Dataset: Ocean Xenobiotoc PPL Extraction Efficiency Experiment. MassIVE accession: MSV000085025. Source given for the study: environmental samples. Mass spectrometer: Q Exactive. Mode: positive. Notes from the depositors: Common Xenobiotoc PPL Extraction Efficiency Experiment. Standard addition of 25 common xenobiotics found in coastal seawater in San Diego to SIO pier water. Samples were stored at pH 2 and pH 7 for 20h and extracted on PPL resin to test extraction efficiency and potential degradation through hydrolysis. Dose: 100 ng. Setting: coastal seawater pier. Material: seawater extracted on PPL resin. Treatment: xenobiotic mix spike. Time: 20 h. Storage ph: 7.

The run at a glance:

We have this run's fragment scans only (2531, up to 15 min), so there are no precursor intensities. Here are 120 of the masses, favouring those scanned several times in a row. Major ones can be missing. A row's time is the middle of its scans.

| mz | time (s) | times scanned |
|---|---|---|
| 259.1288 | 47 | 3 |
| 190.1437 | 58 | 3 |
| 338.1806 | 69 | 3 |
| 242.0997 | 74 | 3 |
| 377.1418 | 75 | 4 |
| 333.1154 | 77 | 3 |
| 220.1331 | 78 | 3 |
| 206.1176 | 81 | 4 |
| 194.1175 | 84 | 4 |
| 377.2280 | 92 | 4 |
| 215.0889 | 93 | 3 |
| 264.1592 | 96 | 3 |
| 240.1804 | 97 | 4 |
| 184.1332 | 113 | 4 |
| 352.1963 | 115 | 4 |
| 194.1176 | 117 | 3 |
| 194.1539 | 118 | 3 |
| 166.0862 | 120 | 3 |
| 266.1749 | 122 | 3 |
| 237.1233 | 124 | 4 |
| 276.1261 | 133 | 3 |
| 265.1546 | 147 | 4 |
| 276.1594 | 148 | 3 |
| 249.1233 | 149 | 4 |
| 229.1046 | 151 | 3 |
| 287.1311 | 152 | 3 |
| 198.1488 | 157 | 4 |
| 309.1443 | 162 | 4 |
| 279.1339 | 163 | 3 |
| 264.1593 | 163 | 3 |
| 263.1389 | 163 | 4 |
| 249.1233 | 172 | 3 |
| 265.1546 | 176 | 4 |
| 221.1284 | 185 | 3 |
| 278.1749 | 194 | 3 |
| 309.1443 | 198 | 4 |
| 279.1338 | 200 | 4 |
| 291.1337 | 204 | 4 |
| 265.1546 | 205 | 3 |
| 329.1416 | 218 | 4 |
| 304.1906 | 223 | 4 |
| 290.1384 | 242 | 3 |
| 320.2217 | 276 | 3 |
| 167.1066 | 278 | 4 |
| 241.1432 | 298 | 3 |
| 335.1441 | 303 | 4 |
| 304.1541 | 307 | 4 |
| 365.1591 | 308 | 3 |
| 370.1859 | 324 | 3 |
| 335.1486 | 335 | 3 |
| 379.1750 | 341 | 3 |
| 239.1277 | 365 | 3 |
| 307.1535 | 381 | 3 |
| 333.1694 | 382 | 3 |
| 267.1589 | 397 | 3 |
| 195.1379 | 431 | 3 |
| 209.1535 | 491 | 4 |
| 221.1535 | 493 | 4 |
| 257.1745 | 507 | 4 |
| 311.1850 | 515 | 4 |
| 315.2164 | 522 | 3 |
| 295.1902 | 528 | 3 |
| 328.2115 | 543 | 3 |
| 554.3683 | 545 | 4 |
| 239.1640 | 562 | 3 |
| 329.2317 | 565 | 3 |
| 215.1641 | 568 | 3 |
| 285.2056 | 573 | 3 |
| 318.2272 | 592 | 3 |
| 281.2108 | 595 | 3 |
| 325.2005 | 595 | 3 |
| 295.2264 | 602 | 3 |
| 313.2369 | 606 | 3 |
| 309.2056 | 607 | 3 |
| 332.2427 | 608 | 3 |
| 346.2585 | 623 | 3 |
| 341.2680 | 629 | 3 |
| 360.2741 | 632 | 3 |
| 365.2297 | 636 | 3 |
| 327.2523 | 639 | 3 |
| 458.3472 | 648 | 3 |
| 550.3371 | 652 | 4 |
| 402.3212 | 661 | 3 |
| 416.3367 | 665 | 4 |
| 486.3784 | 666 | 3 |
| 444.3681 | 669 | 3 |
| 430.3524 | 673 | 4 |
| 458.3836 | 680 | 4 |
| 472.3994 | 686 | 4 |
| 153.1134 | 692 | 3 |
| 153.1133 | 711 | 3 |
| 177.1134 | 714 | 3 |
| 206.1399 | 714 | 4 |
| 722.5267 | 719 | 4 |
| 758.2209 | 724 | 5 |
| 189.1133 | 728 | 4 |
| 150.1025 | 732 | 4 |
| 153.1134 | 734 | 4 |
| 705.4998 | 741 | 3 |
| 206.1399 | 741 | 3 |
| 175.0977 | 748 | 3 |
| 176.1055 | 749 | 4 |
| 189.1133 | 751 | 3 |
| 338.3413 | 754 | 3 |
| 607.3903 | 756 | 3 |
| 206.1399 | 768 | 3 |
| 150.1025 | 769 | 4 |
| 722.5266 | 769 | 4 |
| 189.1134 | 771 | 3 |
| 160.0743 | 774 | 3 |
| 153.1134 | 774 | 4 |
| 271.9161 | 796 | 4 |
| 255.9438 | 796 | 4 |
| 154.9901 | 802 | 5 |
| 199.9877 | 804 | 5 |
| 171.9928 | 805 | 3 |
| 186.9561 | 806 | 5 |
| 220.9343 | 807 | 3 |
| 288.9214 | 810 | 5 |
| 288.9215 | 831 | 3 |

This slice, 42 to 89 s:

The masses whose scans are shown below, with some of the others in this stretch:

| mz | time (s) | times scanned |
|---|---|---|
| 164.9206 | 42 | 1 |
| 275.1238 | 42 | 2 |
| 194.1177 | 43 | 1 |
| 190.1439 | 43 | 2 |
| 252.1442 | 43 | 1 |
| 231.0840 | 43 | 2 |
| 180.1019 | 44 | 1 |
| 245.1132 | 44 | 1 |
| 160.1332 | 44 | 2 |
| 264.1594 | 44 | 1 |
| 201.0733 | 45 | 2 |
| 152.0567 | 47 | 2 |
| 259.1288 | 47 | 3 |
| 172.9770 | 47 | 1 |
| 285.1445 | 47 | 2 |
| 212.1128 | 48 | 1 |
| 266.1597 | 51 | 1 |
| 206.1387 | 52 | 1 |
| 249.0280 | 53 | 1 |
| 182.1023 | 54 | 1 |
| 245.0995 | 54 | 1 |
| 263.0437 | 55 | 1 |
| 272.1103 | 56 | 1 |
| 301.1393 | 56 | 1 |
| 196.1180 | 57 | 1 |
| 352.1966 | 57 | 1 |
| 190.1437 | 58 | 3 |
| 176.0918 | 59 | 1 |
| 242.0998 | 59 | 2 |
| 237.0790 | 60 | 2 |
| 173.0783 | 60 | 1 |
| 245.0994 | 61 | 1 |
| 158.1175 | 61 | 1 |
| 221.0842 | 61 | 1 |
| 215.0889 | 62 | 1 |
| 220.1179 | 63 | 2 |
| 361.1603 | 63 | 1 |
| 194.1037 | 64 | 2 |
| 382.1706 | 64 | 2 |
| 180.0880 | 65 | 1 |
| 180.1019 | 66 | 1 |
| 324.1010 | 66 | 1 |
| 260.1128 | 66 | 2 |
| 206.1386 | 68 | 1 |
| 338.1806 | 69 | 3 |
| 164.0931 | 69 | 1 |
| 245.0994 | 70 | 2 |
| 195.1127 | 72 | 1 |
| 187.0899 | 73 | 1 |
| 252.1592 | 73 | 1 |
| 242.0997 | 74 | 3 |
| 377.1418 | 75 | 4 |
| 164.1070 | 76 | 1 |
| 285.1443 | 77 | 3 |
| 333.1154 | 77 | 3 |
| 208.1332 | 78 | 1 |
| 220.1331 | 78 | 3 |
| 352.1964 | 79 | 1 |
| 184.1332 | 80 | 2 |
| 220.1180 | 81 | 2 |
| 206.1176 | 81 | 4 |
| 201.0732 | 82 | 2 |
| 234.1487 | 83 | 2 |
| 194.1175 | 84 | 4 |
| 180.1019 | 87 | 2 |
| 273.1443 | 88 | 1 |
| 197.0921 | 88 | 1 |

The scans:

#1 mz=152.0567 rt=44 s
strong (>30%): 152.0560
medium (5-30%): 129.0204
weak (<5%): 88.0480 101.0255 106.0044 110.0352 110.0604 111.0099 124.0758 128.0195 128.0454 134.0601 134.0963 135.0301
The ion is C5H6N5O+.

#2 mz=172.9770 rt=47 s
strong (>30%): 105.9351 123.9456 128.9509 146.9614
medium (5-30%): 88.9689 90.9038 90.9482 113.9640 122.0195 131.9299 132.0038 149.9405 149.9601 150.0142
Reads as inorganic or metal-containing ion. Estimated probability 0.80.

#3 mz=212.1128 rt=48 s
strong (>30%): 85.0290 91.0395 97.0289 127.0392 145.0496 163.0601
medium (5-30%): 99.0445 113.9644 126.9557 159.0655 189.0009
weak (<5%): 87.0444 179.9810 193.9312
Fragments: 163.0601 C6H11O5+, 145.0496 C6H9O4+, 127.0392 C6H7O3+, 97.0289 C5H5O2+, 91.0395 C3H7O3+, 85.0290 C4H5O2+. [M+NH4]+ of C7H14O6; a weak lead is Methyl beta-galactoside, COC1OC(CO)C(O)C(O)C1O or something close to it. Estimated probability 0.50. Likely class: Organooxygen compounds.

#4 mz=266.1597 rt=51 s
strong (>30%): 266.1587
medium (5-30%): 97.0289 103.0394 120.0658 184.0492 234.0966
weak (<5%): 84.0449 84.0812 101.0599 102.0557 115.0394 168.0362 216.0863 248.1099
Low-mass fragments fit 120.0658 C4H10NO3+, 103.0394 C4H7O3+, 102.0557 C4H8NO2+, 84.0812 C5H10N+, 84.0449 C4H6NO+.

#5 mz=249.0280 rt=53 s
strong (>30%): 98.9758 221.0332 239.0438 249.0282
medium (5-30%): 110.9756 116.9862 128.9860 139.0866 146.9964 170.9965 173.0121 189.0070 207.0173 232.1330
Probably not a sample metabolite as such: calcium adduct ion, CaC7H13O7+. Estimated probability 0.84.

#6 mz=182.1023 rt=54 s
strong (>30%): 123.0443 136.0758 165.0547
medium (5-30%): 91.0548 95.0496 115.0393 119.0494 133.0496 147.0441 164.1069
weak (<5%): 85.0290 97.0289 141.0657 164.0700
C6H16NO5+; most likely C6H12O5 as [M+NH4]+. No structure assigned. Some main peaks are unassigned, so the spectrum may be mixed.

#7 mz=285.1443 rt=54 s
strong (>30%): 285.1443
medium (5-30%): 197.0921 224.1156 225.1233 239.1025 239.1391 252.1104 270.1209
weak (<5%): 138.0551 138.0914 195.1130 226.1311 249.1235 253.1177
Likely Palythene, CC=CNC1=C(OC)C(=NCC(=O)O)CC(O)(CO)C1 (C13H20N2O5, [M+H]+). Estimated probability 0.76.
Candidates for C13H20N2O5 [M+H]+, with the chance of each:
Palythene, CC=CNC1=C(OC)C(=NCC(=O)O)CC(O)(CO)C1, p=0.76
none of these, p=0.24

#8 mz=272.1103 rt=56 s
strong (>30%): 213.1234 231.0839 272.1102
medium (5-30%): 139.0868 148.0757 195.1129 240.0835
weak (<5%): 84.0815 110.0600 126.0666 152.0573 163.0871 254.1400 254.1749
Low-mass fragments fit 148.0757 C9H10NO+, 139.0868 C7H11N2O+, 126.0666 C5H8N3O+.

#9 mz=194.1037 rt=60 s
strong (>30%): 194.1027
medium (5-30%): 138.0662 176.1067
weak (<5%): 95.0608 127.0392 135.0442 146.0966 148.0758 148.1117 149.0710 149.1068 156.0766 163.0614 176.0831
The ion is C8H12N5O+. This scan alone may not settle the call.

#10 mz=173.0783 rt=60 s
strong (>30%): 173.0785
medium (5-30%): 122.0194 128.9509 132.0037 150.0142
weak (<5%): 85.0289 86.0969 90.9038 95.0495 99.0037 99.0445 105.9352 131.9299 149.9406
Low-mass fragments fit 99.0445 C5H7O2+.

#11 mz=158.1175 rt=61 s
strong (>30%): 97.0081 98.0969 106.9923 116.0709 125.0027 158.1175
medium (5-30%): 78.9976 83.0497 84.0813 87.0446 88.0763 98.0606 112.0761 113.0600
Best ion formula, uncertain: C8H16NO2+.

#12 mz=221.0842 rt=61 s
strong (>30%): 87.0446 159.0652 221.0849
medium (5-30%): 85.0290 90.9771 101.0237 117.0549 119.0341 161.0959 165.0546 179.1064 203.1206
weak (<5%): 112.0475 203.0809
Assigned ions: 159.0652 C7H11O4+, 119.0341 C4H7O4+, 101.0237 C4H5O3+, 87.0446 C4H7O2+. Best ion formula, uncertain: C9H17O4S+. Estimated probability 0.67.
Candidates for C9H17O4S [M]+, with the chance of each:
COC(=O)CC(=O)OCCC[S+](C)C (in silico), p=0.10
C[S+](C)CCCOC(=O)CCC(=O)O (in silico), p=0.03
none of these, p=0.87

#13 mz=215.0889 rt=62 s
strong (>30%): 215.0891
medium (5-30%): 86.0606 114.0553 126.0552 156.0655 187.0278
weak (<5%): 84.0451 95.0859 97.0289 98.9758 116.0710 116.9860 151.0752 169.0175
Low-mass fragments fit 156.0655 C7H10NO3+, 86.0606 C4H8NO+.

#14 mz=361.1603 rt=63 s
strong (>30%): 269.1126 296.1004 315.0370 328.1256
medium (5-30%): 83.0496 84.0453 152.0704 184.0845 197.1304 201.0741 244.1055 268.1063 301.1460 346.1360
Low-mass fragments fit 83.0496 C5H7O+.

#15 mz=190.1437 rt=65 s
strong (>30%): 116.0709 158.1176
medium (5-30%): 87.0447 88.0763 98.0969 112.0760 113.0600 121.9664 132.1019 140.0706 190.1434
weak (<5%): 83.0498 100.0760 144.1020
C9H20NO3+; most likely C9H19NO3 as [M+H]+. No structure assigned. Estimated probability 0.86.

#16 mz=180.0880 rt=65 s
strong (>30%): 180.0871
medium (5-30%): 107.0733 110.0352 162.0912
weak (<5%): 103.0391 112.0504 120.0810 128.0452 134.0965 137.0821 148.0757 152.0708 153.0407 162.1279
C7H10N5O+; most likely C7H9N5O as [M+H]+. No structure assigned.

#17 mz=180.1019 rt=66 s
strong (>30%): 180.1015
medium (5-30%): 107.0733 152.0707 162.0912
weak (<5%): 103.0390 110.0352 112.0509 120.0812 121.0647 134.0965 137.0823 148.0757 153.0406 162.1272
C10H14NO2+; most likely C10H13NO2 as [M+H]+. No structure assigned. Estimated probability 0.86.
Candidates for C10H13NO2 [M+H]+, with the chance of each:
fusaric acid, CCCCc1ccc(C(=O)O)nc1, p=0.08
3-(5-ethyl-2-pyridinyl)propanoic acid, CCc1ccc(CCC(=O)O)nc1, p=0.04
none of these, p=0.88

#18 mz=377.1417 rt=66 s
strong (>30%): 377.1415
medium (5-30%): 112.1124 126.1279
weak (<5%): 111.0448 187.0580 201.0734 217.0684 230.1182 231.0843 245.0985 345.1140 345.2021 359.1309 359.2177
Low-mass fragments fit 126.1279 C8H16N+, 112.1124 C7H14N+.

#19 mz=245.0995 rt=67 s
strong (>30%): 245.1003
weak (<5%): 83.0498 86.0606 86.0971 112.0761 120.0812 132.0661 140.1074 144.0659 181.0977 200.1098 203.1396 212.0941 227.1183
Low-mass fragments fit 140.1074 C8H14NO+, 120.0812 C8H10N+, 112.0761 C6H10NO+, 83.0498 C5H7O+.

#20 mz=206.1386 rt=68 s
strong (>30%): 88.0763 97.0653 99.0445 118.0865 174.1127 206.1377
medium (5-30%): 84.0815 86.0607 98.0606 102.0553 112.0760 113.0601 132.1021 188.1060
C9H20NO4+; most likely C9H19NO4 as [M+H]+. No structure assigned. Estimated probability 0.86.

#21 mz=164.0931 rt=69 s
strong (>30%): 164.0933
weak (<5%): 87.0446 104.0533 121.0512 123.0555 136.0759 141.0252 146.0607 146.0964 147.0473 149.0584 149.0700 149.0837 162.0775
C7H10N5+; most likely C7H9N5 as [M+H]+. No structure assigned.

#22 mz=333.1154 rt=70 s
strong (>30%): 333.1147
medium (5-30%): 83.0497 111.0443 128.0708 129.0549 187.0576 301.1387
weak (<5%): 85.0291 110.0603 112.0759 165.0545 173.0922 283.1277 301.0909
Best ion formula, uncertain: C12H22NaO9+. Estimated probability 0.89.

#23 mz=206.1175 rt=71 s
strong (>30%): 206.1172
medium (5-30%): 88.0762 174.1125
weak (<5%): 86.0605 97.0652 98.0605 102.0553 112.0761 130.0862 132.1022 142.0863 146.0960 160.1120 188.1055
Best ion formula, uncertain: C12H16NO2+. Estimated probability 0.81.

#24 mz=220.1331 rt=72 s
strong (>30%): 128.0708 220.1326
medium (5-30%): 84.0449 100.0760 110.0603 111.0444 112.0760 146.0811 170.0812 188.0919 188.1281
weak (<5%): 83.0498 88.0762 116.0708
C13H18NO2+; most likely C13H17NO2 as [M+H]+. No structure assigned. Estimated probability 0.77.

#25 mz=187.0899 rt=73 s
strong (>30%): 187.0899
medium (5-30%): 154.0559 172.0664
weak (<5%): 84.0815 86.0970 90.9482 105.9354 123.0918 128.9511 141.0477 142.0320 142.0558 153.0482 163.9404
Candidate ion formulas, none certain: C8H15N2OS+, score 0.68. Mass differences fit C2H7N to 142.0320, C2H6O to 141.0477. Low-mass fragments fit 123.0918 C7H11N2+, 86.0970 C5H12N+.

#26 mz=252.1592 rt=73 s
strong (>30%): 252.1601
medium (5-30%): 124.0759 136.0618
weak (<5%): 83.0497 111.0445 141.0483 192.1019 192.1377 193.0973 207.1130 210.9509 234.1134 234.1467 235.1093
Best ion formula, uncertain: C14H22NO3+.

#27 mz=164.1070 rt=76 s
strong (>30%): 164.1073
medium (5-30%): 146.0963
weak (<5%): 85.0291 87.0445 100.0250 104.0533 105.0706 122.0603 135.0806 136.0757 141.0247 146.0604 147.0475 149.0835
Fragments: 146.0963 C10H12N+, 136.0757 C8H10NO+. C10H14NO+; most likely C10H13NO as [M+H]+. No structure assigned. Estimated probability 0.77.
Candidates for C10H13NO [M+H]+, with the chance of each:
Methcathinone, CNC(C)C(=O)c1ccccc1, p=0.18
none of these, p=0.82

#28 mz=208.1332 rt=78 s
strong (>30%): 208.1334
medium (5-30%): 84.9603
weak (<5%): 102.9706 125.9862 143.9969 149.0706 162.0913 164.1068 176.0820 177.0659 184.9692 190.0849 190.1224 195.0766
Best ion formula, uncertain: C12H18NO2+. The call may need more than this one scan.

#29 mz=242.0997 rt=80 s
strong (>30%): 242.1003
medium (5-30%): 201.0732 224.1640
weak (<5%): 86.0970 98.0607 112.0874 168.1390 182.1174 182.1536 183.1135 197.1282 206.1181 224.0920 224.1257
Best ion formula, uncertain: C9H17NNaO5+. This scan alone may not settle the call.

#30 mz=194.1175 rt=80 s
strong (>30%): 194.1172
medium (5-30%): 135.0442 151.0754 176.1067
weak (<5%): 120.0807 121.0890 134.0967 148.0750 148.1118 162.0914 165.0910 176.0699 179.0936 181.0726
C11H16NO2+; most likely C11H15NO2 as [M+H]+. No structure assigned. Estimated probability 0.83.

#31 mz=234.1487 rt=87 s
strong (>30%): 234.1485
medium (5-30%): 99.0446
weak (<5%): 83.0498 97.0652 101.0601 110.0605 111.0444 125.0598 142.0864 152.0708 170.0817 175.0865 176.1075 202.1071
The ion is C14H20NO2+. This scan alone may not settle the call. Estimated probability 0.92.

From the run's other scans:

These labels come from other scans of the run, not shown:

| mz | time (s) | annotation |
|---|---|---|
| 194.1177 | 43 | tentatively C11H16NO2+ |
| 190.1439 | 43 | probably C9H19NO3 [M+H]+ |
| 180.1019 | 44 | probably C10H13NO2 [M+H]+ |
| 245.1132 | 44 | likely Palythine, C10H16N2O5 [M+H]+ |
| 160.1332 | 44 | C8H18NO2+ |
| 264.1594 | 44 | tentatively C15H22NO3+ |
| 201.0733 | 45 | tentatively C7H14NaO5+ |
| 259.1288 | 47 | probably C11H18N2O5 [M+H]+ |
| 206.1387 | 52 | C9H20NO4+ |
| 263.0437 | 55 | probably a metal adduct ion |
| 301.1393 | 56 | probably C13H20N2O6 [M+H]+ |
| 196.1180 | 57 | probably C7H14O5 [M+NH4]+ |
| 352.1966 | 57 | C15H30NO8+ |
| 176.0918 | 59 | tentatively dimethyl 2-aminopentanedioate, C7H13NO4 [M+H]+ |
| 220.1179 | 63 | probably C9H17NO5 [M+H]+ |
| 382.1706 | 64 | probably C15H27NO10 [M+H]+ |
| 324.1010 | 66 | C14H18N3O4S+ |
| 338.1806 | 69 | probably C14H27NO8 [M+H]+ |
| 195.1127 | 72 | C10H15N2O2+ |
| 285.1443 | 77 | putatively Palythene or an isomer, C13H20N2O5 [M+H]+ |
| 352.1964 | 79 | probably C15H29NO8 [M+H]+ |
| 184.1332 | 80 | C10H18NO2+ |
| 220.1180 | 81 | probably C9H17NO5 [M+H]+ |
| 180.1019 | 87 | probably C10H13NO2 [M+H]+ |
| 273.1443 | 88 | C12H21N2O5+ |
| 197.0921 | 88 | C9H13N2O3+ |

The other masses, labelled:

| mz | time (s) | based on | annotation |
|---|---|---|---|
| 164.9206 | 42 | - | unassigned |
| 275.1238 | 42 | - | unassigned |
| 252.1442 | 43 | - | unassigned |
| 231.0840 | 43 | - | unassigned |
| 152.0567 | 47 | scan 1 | probably C5H6N5O+ |
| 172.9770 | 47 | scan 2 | probably an inorganic or metal-containing ion |
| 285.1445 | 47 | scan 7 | likely Palythene, C13H20N2O5 [M+H]+ |
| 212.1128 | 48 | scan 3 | tentatively Methyl beta-galactoside or an isomer, C7H14O6 [M+NH4]+ |
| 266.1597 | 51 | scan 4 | unassigned |
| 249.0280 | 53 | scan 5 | probably a calcium adduct ion |
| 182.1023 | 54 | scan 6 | probably C6H12O5 [M+NH4]+ (the spectrum may be mixed) |
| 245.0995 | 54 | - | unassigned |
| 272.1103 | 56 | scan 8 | unassigned |
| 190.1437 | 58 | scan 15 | probably C9H19NO3 [M+H]+ |
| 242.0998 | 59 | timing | probably [M+Na]+ of the molecule that gives 220.1179 (C9H17NO5) |
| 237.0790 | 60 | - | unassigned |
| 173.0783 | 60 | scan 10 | unassigned |
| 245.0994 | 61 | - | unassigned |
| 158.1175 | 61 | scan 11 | tentatively C8H16NO2+ |
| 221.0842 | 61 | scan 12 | tentatively C9H17O4S+ |
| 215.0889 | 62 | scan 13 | unassigned |
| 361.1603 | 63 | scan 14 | unassigned |
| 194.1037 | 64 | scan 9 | probably C8H12N5O+ |
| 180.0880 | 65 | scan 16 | probably C7H9N5O [M+H]+ |
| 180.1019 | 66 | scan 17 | probably C10H13NO2 [M+H]+ |
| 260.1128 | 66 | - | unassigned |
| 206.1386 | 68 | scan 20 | probably C9H19NO4 [M+H]+ |
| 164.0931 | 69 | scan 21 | probably C7H9N5 [M+H]+ |
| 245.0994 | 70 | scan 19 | unassigned |
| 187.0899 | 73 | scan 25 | unassigned |
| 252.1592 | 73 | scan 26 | tentatively C14H22NO3+ |
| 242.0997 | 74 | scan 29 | tentatively C9H17NNaO5+ |
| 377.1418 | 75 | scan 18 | unassigned |
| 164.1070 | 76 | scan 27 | probably C10H13NO [M+H]+ |
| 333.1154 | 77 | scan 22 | tentatively C12H22NaO9+ |
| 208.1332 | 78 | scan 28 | tentatively C12H18NO2+ |
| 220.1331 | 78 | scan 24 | probably C13H17NO2 [M+H]+ |
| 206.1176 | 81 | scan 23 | tentatively C12H16NO2+ |
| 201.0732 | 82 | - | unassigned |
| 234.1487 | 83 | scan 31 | probably C14H20NO2+ |
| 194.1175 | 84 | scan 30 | probably C11H15NO2 [M+H]+ |

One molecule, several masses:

- At 63 s, 2 masses probably come from one molecule, C9H17NO5: 220.1179 [M+H]+ and 242.0998 [M+Na]+.